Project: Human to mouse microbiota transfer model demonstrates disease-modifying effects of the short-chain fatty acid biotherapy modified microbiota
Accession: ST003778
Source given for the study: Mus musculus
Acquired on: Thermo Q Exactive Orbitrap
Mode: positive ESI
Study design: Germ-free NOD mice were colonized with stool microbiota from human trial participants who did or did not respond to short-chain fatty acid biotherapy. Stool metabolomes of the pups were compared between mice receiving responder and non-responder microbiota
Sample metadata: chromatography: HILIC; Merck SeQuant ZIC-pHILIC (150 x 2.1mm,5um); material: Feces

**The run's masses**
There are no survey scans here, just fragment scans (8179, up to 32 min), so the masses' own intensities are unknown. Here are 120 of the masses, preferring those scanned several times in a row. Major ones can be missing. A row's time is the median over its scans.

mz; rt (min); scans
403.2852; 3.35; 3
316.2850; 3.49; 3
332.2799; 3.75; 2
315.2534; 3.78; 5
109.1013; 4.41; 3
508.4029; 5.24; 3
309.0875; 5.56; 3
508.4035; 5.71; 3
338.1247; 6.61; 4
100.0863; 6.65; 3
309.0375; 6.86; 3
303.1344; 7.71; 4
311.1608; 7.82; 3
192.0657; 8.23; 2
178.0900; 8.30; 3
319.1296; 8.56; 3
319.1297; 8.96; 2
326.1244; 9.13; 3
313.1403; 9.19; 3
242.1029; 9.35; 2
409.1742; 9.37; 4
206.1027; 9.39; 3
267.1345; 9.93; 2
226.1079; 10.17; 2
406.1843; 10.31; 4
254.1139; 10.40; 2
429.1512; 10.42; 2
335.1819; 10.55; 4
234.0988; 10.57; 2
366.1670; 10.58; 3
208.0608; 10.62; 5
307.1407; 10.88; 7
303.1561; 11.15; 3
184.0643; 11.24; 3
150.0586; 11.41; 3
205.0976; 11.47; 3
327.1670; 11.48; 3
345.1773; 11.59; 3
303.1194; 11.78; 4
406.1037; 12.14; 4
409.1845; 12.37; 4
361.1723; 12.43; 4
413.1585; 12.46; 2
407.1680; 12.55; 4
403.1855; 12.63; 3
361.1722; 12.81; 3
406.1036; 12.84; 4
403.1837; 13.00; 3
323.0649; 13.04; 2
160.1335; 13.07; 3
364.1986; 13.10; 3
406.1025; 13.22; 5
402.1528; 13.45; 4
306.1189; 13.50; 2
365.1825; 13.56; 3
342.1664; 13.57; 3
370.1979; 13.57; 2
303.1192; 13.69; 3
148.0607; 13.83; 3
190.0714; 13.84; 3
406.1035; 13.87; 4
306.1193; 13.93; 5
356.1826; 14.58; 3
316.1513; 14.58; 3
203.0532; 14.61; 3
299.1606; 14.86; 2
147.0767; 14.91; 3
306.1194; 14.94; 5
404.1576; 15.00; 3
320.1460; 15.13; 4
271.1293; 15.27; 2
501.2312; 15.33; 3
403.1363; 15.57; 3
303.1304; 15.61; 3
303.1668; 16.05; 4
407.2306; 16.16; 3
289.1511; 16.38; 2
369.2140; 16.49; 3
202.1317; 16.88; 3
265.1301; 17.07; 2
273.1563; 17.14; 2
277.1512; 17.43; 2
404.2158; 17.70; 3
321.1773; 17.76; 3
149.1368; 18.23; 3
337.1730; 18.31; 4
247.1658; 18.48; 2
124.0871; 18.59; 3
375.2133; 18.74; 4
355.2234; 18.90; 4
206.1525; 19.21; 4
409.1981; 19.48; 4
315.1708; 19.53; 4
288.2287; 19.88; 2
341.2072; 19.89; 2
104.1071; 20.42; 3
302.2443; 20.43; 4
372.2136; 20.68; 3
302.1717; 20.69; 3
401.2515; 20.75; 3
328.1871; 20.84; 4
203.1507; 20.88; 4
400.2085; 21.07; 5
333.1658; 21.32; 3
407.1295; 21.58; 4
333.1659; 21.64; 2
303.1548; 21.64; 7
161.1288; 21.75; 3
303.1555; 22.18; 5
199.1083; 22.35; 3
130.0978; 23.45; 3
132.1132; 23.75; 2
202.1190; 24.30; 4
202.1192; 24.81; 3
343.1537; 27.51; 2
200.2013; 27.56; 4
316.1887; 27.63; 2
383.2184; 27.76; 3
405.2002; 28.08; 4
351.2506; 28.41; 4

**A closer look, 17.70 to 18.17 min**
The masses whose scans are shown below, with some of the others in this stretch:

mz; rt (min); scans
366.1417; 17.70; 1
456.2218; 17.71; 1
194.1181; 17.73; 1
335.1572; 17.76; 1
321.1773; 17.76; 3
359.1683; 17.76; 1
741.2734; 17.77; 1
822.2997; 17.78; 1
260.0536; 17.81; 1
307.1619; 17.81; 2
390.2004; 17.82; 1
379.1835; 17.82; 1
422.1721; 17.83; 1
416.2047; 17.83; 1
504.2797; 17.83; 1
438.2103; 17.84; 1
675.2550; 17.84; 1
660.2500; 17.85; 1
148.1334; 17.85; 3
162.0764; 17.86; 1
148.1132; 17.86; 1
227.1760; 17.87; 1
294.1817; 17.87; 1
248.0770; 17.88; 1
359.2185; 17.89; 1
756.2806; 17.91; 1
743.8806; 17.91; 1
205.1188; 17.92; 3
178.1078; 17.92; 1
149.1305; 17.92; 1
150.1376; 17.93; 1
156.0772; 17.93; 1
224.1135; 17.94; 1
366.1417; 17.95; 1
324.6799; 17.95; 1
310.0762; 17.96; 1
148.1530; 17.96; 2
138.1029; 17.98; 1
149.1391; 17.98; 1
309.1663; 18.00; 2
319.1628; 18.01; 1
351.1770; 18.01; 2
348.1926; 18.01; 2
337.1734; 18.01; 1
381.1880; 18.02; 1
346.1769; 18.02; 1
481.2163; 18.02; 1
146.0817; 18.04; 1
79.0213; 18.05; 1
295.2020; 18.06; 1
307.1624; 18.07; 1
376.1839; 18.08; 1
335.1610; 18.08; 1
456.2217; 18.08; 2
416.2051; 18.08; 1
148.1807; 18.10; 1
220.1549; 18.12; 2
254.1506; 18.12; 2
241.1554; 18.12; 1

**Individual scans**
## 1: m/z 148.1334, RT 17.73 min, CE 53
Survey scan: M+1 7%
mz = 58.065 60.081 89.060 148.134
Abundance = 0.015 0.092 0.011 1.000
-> Ion formula C7H18NO2+; adduct and structure open. Likely class: Organonitrogen compounds.
Peak assignments: 58.065: C3H8N+ (C4H10O2 lost); 60.081: C3H10N+ (C4H8O2 lost); 148.134: C7H18NO2+ (precursor)
Candidates for C7H18NO2 [M]+, with the chance of each: 2-(2-hydroxyethoxy)ethyl-trimethylazanium, C[N+](C)(C)CCOCCO: 14%; CC(O)C(O)C[N+](C)(C)C (in silico): 8%; 2,4-dihydroxybutyl(trimethyl)azanium, C[N+](C)(C)CC(O)CCO: 5%; none of these: 73%

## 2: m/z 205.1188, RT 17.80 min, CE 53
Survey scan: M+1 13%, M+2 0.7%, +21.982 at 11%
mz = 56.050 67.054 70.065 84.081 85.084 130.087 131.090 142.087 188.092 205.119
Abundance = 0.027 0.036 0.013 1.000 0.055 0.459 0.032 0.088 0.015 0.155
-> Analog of N-Methyllysine (CNCCCCC(N)C(=O)O); mass difference +43.9898, +CO2. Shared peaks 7, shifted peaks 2. So [M+H]+ of C8H16N2O4. Probably a carboxyl group added; the site is not known.
Peak assignments: 56.050: C3H6N+ (C5H11NO4 lost); 67.054: C5H7+ (C3H10N2O4 lost); 70.065: C4H8N+ (C4H9NO4 lost); 84.081: C5H10N+ (C3H7NO4 lost); 130.087: C6H12NO2+ (C2H5NO2 lost); 142.087: C7H12NO2+ (CH5NO2 lost); 188.092: C8H14NO4+ (NH3 lost); 205.119: C8H17N2O4+ (precursor)

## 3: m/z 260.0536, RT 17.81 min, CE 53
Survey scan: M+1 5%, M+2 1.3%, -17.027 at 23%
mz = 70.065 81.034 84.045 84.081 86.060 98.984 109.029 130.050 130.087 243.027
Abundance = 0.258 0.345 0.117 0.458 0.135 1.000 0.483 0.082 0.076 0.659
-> Ion formula C6H15NO8P+; adduct and structure open.
Peak assignments: 81.034: C5H5O+; 98.984: H4O4P+ (C6H11NO4 lost); 109.029: C6H5O2+; 243.027: C6H12O8P+ (NH3 lost)

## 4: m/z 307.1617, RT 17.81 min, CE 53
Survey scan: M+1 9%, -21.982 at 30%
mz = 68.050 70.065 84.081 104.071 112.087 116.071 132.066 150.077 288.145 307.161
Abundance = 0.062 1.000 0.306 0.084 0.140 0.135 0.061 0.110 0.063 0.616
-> Tentative composition C11H23N4O6+.
Peak assignments: 68.050: C4H6N+; 70.065: C4H8N+; 84.081: C5H10N+; 104.071: C4H10NO2+; 112.087: C5H10N3+ (C6H13NO6 lost); 116.071: C5H10NO2+ (C6H13N3O4 lost); 132.066: C5H10NO3+ (C6H13N3O3 lost); 150.077: C5H12NO4+ (C6H11N3O2 lost); 307.161: C11H23N4O6+ (precursor)

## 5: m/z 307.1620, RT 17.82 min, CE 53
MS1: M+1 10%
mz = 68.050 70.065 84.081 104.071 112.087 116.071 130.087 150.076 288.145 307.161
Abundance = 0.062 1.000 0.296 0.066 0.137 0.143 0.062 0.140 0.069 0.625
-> Tentative composition C11H23N4O6+.
Peak assignments: 68.050: C4H6N+; 70.065: C4H8N+; 84.081: C5H10N+; 104.071: C4H10NO2+; 112.087: C5H10N3+ (C6H13NO6 lost); 116.071: C5H10NO2+ (C6H13N3O4 lost); 130.087: C6H12NO2+ (C5H11N3O4 lost); 150.076: C5H12NO4+ (C6H11N3O2 lost); 307.161: C11H23N4O6+ (precursor)

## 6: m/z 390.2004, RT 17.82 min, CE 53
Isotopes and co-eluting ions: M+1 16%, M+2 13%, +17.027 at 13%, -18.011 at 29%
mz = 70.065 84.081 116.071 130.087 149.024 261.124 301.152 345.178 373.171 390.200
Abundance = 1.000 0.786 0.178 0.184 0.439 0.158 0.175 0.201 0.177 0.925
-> Neutral losses: CH3NO to 345.178. Small ions: 130.087 C6H12NO2+, 116.071 C5H10NO2+, 84.081 C5H10N+, 70.065 C4H8N+. Often a marker: 84.081 (lysine or pipecolate immonium), 70.065 (proline immonium); isomers are possible. Ranked ion formulas (unconfirmed): C18H29N3NaO5+ 0.44. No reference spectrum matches.

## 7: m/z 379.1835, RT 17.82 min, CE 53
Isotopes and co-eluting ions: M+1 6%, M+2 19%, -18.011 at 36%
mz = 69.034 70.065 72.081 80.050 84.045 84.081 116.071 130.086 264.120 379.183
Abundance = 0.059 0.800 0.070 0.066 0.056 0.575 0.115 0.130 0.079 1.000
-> Small ions: 130.086 C6H12NO2+, 116.071 C5H10NO2+, 84.081 C5H10N+, 84.045 C4H6NO+, 80.050 C5H6N+, 72.081 C4H10N+, 70.065 C4H8N+, 69.034 C4H5O+. Often a marker: 84.081 (lysine or pipecolate immonium), 70.065 (proline immonium); isomers are possible. Ranked ion formulas (unconfirmed): C14H27N4O8+ 0.36. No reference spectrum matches.

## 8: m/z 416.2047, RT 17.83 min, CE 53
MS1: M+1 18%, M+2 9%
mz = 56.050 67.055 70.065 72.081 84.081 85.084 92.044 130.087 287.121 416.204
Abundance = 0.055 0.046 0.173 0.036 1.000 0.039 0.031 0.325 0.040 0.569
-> Small ions: 130.087 C6H12NO2+, 84.081 C5H10N+, 70.065 C4H8N+, 56.050 C3H6N+. Often a marker: 84.081 (lysine or pipecolate immonium), 70.065 (proline immonium); isomers are possible. No confident formula. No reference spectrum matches.

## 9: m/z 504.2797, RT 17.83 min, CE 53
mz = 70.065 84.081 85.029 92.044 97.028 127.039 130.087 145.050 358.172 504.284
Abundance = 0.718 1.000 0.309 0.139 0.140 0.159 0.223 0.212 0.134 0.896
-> Small ions: 130.087 C6H12NO2+, 127.039 C6H7O3+, 97.028 C5H5O2+, 85.029 C4H5O2+, 84.081 C5H10N+, 70.065 C4H8N+. Often a marker: 84.081 (lysine or pipecolate immonium), 70.065 (proline immonium); isomers are possible. Ranked ion formulas (unconfirmed): C24H42NO10+ 0.18. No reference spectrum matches. The spectrum may be mixed.

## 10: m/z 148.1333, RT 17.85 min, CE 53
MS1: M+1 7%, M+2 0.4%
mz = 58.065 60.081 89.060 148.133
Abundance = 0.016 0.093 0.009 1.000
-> Ion formula C7H18NO2+; adduct and structure open. Likely class: Organonitrogen compounds.
Peak assignments: 58.065: C3H8N+ (C4H10O2 lost); 60.081: C3H10N+ (C4H8O2 lost); 148.133: C7H18NO2+ (precursor)
Candidates for C7H18NO2 [M]+, with the chance of each: 2-(2-hydroxyethoxy)ethyl-trimethylazanium, C[N+](C)(C)CCOCCO: 14%; CC(O)C(O)C[N+](C)(C)C (in silico): 8%; 2,4-dihydroxybutyl(trimethyl)azanium, C[N+](C)(C)CC(O)CCO: 5%; none of these: 73%

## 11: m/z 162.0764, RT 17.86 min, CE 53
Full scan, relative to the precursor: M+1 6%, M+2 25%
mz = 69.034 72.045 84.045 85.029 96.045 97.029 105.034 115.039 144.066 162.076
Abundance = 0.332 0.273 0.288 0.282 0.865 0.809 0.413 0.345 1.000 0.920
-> Ion formula C6H12NO4+; adduct and structure open.
Peak assignments: 69.034: C4H5O+ (C2H7NO3 lost); 72.045: C3H6NO+ (C3H6O3 lost); 84.045: C4H6NO+ (C2H6O3 lost); 85.029: C4H5O2+ (C2H7NO2 lost); 96.045: C5H6NO+; 97.029: C5H5O2+; 115.039: C5H7O3+ (CH5NO lost); 144.066: C6H10NO3+ (H2O lost); 162.076: C6H12NO4+ (precursor)

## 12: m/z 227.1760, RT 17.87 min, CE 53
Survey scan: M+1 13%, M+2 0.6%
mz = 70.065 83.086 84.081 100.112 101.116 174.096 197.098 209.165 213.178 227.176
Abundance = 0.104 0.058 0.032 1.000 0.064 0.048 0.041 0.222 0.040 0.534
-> Ion formula C12H23N2O2+; adduct and structure open.
Peak assignments: 70.065: C4H8N+ (C8H15NO2 lost); 83.086: C6H11+ (C6H12N2O2 lost); 100.112: C6H14N+ (C6H9NO2 lost); 209.165: C12H21N2O+ (H2O lost); 227.176: C12H23N2O2+ (precursor)

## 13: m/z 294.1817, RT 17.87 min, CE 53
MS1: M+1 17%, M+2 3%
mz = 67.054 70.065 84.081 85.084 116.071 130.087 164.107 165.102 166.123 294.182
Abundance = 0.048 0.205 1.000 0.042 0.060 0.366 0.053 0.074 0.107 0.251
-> Ion formula C15H24N3O3+; adduct and structure open. Likely class: Carboxylic acids and derivatives.
Peak assignments: 67.054: C5H7+; 70.065: C4H8N+; 84.081: C5H10N+; 116.071: C5H10NO2+ (C10H14N2O lost); 130.087: C6H12NO2+ (C9H12N2O lost); 164.107: C10H14NO+ (C5H10N2O2 lost); 165.102: C9H13N2O+ (C6H11NO2 lost); 166.123: C10H16NO+ (C5H8N2O2 lost); 294.182: C15H24N3O3+ (precursor)

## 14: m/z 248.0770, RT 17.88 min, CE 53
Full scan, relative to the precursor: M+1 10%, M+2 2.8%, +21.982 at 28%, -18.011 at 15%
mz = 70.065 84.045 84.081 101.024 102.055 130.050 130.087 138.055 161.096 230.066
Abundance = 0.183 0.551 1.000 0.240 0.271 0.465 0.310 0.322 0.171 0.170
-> [M+H]+ of C9H13NO7, probably N(2)-Succinylglutamate, O=C(O)CCC(=O)NC(CCC(=O)O)C(=O)O. Likely class: Carboxylic acids and derivatives.
Peak assignments: 70.065: C4H8N+ (C5H6O7 lost); 84.045: C4H6NO+ (C5H8O6 lost); 84.081: C5H10N+ (C4H4O7 lost); 101.024: C4H5O3+ (piece *C(=O)CCC(=O)O); 102.055: C4H8NO2+ (C5H6O5 lost); 130.050: C5H8NO3+ (C4H6O4 lost); 130.087: C6H12NO2+ (C3H2O5 lost); 138.055: C7H8NO2+ (C2H6O5 lost); 230.066: C9H12NO6+ (H2O lost)
Candidates for C9H13NO7 [M+H]+, with the chance of each: N(2)-Succinylglutamate, O=C(O)CCC(=O)NC(CCC(=O)O)C(=O)O: 79%; none of these: 21%

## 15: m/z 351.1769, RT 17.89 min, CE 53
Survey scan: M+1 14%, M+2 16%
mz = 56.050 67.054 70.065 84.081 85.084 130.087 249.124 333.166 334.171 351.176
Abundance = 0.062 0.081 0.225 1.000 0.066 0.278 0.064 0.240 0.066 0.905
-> Ion C14H27N2O8+, likely [M+H]+ of C14H26N2O8; structure open.
Peak assignments: 56.050: C3H6N+; 67.054: C5H7+; 70.065: C4H8N+; 84.081: C5H10N+; 130.087: C6H12NO2+; 249.124: C13H17N2O3+; 333.166: C14H25N2O7+ (H2O lost); 351.176: C14H27N2O8+ (precursor)

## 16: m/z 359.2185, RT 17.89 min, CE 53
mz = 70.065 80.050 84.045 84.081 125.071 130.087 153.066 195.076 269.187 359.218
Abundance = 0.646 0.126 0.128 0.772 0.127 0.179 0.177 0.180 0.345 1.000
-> Ranked ion formulas (unconfirmed): C17H31N2O6+ 0.73. If right, neutral C17H30N2O6, [M+H]+. Assuming C17H31N2O6+: assigned ions: 269.187 C14H25N2O3+, 195.076 C9H11N2O3+, 153.066 C7H9N2O2+, 130.087 C6H12NO2+, 125.071 C6H9N2O+, 84.081 C5H10N+, 84.045 C4H6NO+, 80.050 C5H6N+, 70.065 C4H8N+. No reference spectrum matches. The spectrum may be mixed.

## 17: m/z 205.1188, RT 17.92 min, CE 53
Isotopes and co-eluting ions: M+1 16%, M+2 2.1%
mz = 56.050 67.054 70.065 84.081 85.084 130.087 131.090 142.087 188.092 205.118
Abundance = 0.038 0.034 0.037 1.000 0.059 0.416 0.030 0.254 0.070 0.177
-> CML - carboxymethyl lysine, C8H16N2O4, [M+H]+, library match (level 2). SMILES C(CCC(N)C(=O)O)CNCC(=O)O Isomers are not excluded. Compound class: Organic acids and derivatives / Carboxylic acids and derivatives.
Peak assignments: 84.081: C5H10N+ (C3H7NO4 lost); 130.087: C6H12NO2+ (C2H5NO2 lost); 142.087: C7H12NO2+ (CH5NO2 lost); 188.092: C8H14NO4+ (NH3 lost); 205.118: C8H17N2O4+ (precursor)

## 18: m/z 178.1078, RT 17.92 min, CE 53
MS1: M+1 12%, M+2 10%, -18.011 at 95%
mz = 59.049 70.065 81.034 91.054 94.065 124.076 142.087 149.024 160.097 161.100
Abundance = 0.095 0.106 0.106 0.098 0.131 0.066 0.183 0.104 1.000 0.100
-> Ion C7H16NO4+, likely [M+H]+ of C7H15NO4; structure open. Likely class: Organooxygen compounds.
Peak assignments: 59.049: C3H7O+ (C4H9NO3 lost); 70.065: C4H8N+ (C3H8O4 lost); 81.034: C5H5O+; 94.065: C6H8N+; 124.076: C7H10NO+ (3 H2O lost); 142.087: C7H12NO2+ (2 H2O lost); 160.097: C7H14NO3+ (H2O lost)

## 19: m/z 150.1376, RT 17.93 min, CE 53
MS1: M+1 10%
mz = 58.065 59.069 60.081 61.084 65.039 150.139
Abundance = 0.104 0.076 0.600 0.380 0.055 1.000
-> No confident formula. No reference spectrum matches.

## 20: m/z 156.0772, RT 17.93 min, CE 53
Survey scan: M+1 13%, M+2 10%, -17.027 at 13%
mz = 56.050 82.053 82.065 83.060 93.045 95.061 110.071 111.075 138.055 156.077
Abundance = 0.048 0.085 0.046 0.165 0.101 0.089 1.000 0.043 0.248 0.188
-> [M+H]+ of C6H9N3O2. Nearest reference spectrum histidine, NC(Cc1cnc[nH]1)C(=O)O; the fit is partial, so an isomer is as likely. Compound class: Organic acids and derivatives / Carboxylic acids and derivatives.
Peak assignments: 56.050: C3H6N+ (C3H4N2O2 lost); 83.060: C4H7N2+ (C2H3NO2 lost); 93.045: C5H5N2+ (CH5NO2 lost); 95.061: C5H7N2+ (CH3NO2 lost); 110.071: C5H8N3+ (CH2O2 lost); 156.077: C6H10N3O2+ (precursor)

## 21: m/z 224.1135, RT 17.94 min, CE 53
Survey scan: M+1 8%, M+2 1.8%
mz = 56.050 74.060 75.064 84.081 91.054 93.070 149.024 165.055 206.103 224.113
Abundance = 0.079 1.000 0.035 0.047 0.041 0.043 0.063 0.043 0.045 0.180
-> Tentative composition C8H18NO6+. This spectrum alone may not be enough to confirm it.
Peak assignments: 56.050: C3H6N+ (C5H12O6 lost); 74.060: C3H8NO+ (C5H10O5 lost); 84.081: C5H10N+ (C3H8O6 lost); 91.054: C7H7+; 93.070: C7H9+; 206.103: C8H16NO5+ (H2O lost); 224.113: C8H18NO6+ (precursor)
Candidates for C8H17NO6 [M+H]+, with the chance of each: N-(1,3,4,5,6-pentahydroxyhexan-2-yl)acetamide, CC(=O)NC(CO)C(O)C(O)C(O)CO: 12%; N-[(2S,3R,4R,5R)-2,3,4,5,6-pentahydroxyhexyl]acetamide, CC(=O)NCC(O)C(O)C(O)C(O)CO: 6%; CC(=O)NCC(O)OC(CO)C(O)CO: 3%; none of these: 79%

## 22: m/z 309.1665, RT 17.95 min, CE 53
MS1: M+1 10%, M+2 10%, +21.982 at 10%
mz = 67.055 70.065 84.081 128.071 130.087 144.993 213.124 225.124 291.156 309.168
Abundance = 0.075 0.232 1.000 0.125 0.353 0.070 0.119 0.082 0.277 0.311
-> Ion C12H25N2O7+, likely [M+H]+ of C12H24N2O7; structure open.
Peak assignments: 67.055: C5H7+; 70.065: C4H8N+; 84.081: C5H10N+; 128.071: C6H10NO2+ (C6H15NO5 lost); 130.087: C6H12NO2+ (C6H13NO5 lost); 213.124: C10H17N2O3+; 225.124: C11H17N2O3+; 291.156: C12H23N2O6+ (H2O lost); 309.168: C12H25N2O7+ (precursor)
Candidates for C12H24N2O7 [M+H]+, with the chance of each: fructosyl-lysine, NC(CCCCNCC(=O)C(O)C(O)C(O)CO)C(=O)O: 28%; NCCCCC(NCC1(O)OC(CO)C(O)C1O)C(=O)O: 7%; NC(CCCCNCC1(O)OCC(O)C(O)C1O)C(=O)O: 5%; NCCCCC(NCC(=O)C(O)C(O)C(O)CO)C(=O)O: 5%; NCCCCC(NCC1(O)OCC(O)C(O)C1O)C(=O)O: 4%; none of these: 51%

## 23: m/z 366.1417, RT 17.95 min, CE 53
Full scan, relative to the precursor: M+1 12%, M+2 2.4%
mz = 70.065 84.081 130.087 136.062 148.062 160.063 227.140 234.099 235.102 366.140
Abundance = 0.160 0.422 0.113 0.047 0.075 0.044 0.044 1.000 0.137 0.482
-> Neutral losses: C5H8O4 to 234.099. Ranked ion formulas (unconfirmed): C15H20N5O6+ 0.58. If right, neutral C15H19N5O6, [M+H]+. Assuming C15H20N5O6+: assigned ions: 234.099 C10H12N5O2+, 160.063 C7H6N5+, 148.062 C6H6N5+, 136.062 C5H6N5+, 130.087 C6H12NO2+, 84.081 C5H10N+, 70.065 C4H8N+. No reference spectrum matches. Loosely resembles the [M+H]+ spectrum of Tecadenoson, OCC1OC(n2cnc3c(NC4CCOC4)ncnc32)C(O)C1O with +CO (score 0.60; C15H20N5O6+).

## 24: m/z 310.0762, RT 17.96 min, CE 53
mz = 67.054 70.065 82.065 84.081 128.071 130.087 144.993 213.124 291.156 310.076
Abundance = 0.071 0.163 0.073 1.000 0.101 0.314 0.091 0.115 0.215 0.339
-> Small ions: 130.087 C6H12NO2+, 128.071 C6H10NO2+, 84.081 C5H10N+, 82.065 C5H8N+, 70.065 C4H8N+, 67.054 C5H7+. Often a marker: 84.081 (lysine or pipecolate immonium), 70.065 (proline immonium); isomers are possible. No confident formula. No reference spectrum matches. The spectrum may be mixed.

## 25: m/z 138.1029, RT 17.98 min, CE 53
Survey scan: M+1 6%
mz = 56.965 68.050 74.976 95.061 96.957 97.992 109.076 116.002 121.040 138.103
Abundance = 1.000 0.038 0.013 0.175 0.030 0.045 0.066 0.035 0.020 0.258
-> Tentative composition C7H12N3+. Much of the strong signal is not assigned to this ion.

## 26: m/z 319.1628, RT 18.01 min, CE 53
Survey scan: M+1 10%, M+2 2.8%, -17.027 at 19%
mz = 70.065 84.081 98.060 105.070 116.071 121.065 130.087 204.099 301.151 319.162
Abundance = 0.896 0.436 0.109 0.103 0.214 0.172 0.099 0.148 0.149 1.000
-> Ranked ion formulas (unconfirmed): C18H21F2N2O+ 0.85. If right, neutral C18H20F2N2O, [M+H]+. Assuming C18H21F2N2O+: assigned product ions: 301.151 C18H19F2N2+, 121.065 C8H9O+, 105.070 C8H9+, 98.060 C5H8NO+, 84.081 C5H10N+, 70.065 C4H8N+. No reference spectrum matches.

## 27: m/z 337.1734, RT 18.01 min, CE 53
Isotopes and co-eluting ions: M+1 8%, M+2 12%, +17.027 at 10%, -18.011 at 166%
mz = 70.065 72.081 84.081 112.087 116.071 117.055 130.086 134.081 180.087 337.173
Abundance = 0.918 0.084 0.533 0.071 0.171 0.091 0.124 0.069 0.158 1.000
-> Ranked ion formulas (unconfirmed): C12H25N4O7+ 0.51. If right, neutral C12H24N4O7, [M+H]+. Assuming C12H25N4O7+: peaks explained: 180.087 C6H14NO5+, 134.081 C5H12NO3+, 130.086 C6H12NO2+, 117.055 C5H9O3+, 116.071 C5H10NO2+, 112.087 C5H10N3+, 84.081 C5H10N+, 72.081 C4H10N+, 70.065 C4H8N+. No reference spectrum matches.

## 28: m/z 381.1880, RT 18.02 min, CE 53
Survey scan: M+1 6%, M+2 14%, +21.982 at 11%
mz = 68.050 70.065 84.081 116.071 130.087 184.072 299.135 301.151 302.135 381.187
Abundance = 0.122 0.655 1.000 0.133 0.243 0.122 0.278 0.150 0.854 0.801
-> Small ions: 130.087 C6H12NO2+, 116.071 C5H10NO2+, 84.081 C5H10N+, 70.065 C4H8N+, 68.050 C4H6N+. Often a marker: 84.081 (lysine or pipecolate immonium), 70.065 (proline immonium); isomers are possible. No confident formula. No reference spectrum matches.

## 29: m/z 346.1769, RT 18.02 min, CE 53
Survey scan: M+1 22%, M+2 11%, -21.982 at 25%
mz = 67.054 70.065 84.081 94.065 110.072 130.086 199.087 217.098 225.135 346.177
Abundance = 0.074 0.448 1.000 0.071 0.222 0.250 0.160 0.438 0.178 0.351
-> Ranked ion formulas (unconfirmed): C18H24N3O4+ 0.72. If right, neutral C18H23N3O4, [M+H]+. Assuming C18H24N3O4+: fragment formulas: 217.098 C12H13N2O2+, 199.087 C12H11N2O+, 130.086 C6H12NO2+, 110.072 C5H8N3+, 94.065 C6H8N+, 84.081 C5H10N+, 70.065 C4H8N+, 67.054 C5H7+. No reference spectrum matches.

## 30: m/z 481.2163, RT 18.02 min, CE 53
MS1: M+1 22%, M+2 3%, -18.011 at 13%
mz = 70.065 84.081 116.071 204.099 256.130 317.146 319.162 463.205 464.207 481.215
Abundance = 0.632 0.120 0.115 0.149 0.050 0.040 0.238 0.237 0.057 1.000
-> Neutral losses: H2O to 463.205. Small ions: 116.071 C5H10NO2+, 84.081 C5H10N+, 70.065 C4H8N+. Often a marker: 84.081 (lysine or pipecolate immonium), 70.065 (proline immonium); isomers are possible. No confident formula. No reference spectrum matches.

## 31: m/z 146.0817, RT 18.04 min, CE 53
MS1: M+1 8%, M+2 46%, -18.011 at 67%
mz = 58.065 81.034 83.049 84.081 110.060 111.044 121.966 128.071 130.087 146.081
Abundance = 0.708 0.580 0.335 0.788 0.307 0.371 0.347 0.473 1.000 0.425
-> Tentative composition C6H12NO3+.
Peak assignments: 58.065: C3H8N+ (C3H4O3 lost); 81.034: C5H5O+; 83.049: C5H7O+ (CH5NO2 lost); 84.081: C5H10N+ (CH2O3 lost); 110.060: C6H8NO+ (2 H2O lost); 111.044: C6H7O2+ (H2O + NH3 lost); 128.071: C6H10NO2+ (H2O lost); 146.081: C6H12NO3+ (precursor)

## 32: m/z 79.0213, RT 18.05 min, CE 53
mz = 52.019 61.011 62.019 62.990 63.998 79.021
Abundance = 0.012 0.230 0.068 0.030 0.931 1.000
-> [M+H]+ of C2H6OS: Dimethyl sulfoxide, C[S+](C)[O-].
Peak assignments: 61.011: C2H5S+ (H2O lost); 79.021: C2H7OS+ (precursor)
Candidates for C2H6OS [M+H]+, with the chance of each: Dimethyl sulfoxide, C[S+](C)[O-]: 90%; none of these: 10%

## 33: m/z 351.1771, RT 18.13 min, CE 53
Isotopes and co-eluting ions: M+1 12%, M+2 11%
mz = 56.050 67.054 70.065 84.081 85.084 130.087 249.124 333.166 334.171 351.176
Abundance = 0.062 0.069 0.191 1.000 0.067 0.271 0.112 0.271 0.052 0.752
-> Ion C14H27N2O8+, likely [M+H]+ of C14H26N2O8; structure open.
Peak assignments: 56.050: C3H6N+; 67.054: C5H7+; 70.065: C4H8N+; 84.081: C5H10N+; 130.087: C6H12NO2+; 249.124: C13H17N2O3+; 333.166: C14H25N2O7+ (H2O lost); 351.176: C14H27N2O8+ (precursor)

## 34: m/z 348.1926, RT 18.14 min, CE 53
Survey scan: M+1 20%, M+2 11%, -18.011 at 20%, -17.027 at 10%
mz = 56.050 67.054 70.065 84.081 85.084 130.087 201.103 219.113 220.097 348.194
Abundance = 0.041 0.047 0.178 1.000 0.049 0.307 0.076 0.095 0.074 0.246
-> Ranked ion formulas (unconfirmed): C18H26N3O4+ 0.77. If right, neutral C18H25N3O4, [M+H]+. Assuming C18H26N3O4+: assigned ions: 220.097 C12H14NO3+, 219.113 C12H15N2O2+, 201.103 C12H13N2O+, 130.087 C6H12NO2+, 84.081 C5H10N+, 70.065 C4H8N+, 67.054 C5H7+, 56.050 C3H6N+. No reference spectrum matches.

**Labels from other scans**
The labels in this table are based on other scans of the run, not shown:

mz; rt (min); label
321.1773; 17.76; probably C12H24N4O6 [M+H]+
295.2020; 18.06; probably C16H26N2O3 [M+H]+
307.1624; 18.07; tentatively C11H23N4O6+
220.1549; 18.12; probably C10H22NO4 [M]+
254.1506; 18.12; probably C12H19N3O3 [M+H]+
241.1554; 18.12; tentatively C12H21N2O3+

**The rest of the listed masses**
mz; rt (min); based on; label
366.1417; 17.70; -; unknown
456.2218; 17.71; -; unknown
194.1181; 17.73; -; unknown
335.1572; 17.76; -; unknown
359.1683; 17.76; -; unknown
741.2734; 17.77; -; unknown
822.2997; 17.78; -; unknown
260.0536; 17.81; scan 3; C6H15NO8P+
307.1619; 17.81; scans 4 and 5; tentatively C11H23N4O6+
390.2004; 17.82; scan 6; unknown
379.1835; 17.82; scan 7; unknown
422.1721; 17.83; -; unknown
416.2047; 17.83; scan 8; unknown
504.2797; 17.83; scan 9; unknown
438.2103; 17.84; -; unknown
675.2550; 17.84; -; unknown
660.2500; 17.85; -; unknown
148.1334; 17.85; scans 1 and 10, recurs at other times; C7H18NO2+ (perhaps background, or a peak's tail)
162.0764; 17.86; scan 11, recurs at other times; C6H12NO4+ (perhaps background, or a peak's tail)
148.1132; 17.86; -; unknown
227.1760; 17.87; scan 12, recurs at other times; C12H23N2O2+ (perhaps background, or a peak's tail)
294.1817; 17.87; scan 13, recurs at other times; C15H24N3O3+ (perhaps background, or a peak's tail)
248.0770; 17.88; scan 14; likely N(2)-Succinylglutamate, C9H13NO7 [M+H]+
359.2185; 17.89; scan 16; unknown
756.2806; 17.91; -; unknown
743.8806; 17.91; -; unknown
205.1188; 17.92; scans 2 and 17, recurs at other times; putatively CML - carboxymethyl lysine, C8H16N2O4 [M+H]+ (perhaps background, or a peak's tail)
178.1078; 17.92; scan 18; probably C7H15NO4 [M+H]+
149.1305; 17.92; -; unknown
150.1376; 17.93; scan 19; unknown
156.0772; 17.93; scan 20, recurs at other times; tentatively histidine or an isomer, C6H9N3O2 [M+H]+ (perhaps background, or a peak's tail)
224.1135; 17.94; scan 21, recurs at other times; tentatively C8H18NO6+ (perhaps background, or a peak's tail)
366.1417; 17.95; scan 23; unknown
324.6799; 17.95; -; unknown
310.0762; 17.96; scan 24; unknown
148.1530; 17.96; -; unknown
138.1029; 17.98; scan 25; tentatively C7H12N3+ (the spectrum may be mixed)
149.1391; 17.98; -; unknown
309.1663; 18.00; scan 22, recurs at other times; probably C12H24N2O7 [M+H]+ (perhaps background, or a peak's tail)
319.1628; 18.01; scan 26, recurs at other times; unknown (perhaps background, or a peak's tail)
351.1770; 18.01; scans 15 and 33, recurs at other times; probably C14H26N2O8 [M+H]+ (perhaps background, or a peak's tail)
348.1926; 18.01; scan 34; unknown
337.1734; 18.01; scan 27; unknown
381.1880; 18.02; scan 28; unknown
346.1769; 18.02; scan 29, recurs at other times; unknown (perhaps background, or a peak's tail)
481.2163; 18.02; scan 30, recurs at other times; unknown (perhaps background, or a peak's tail)
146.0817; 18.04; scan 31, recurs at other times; tentatively C6H12NO3+ (perhaps background, or a peak's tail)
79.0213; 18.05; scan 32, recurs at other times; Dimethyl sulfoxide, C2H6OS [M+H]+, usually a lab contaminant (perhaps background, or a peak's tail)
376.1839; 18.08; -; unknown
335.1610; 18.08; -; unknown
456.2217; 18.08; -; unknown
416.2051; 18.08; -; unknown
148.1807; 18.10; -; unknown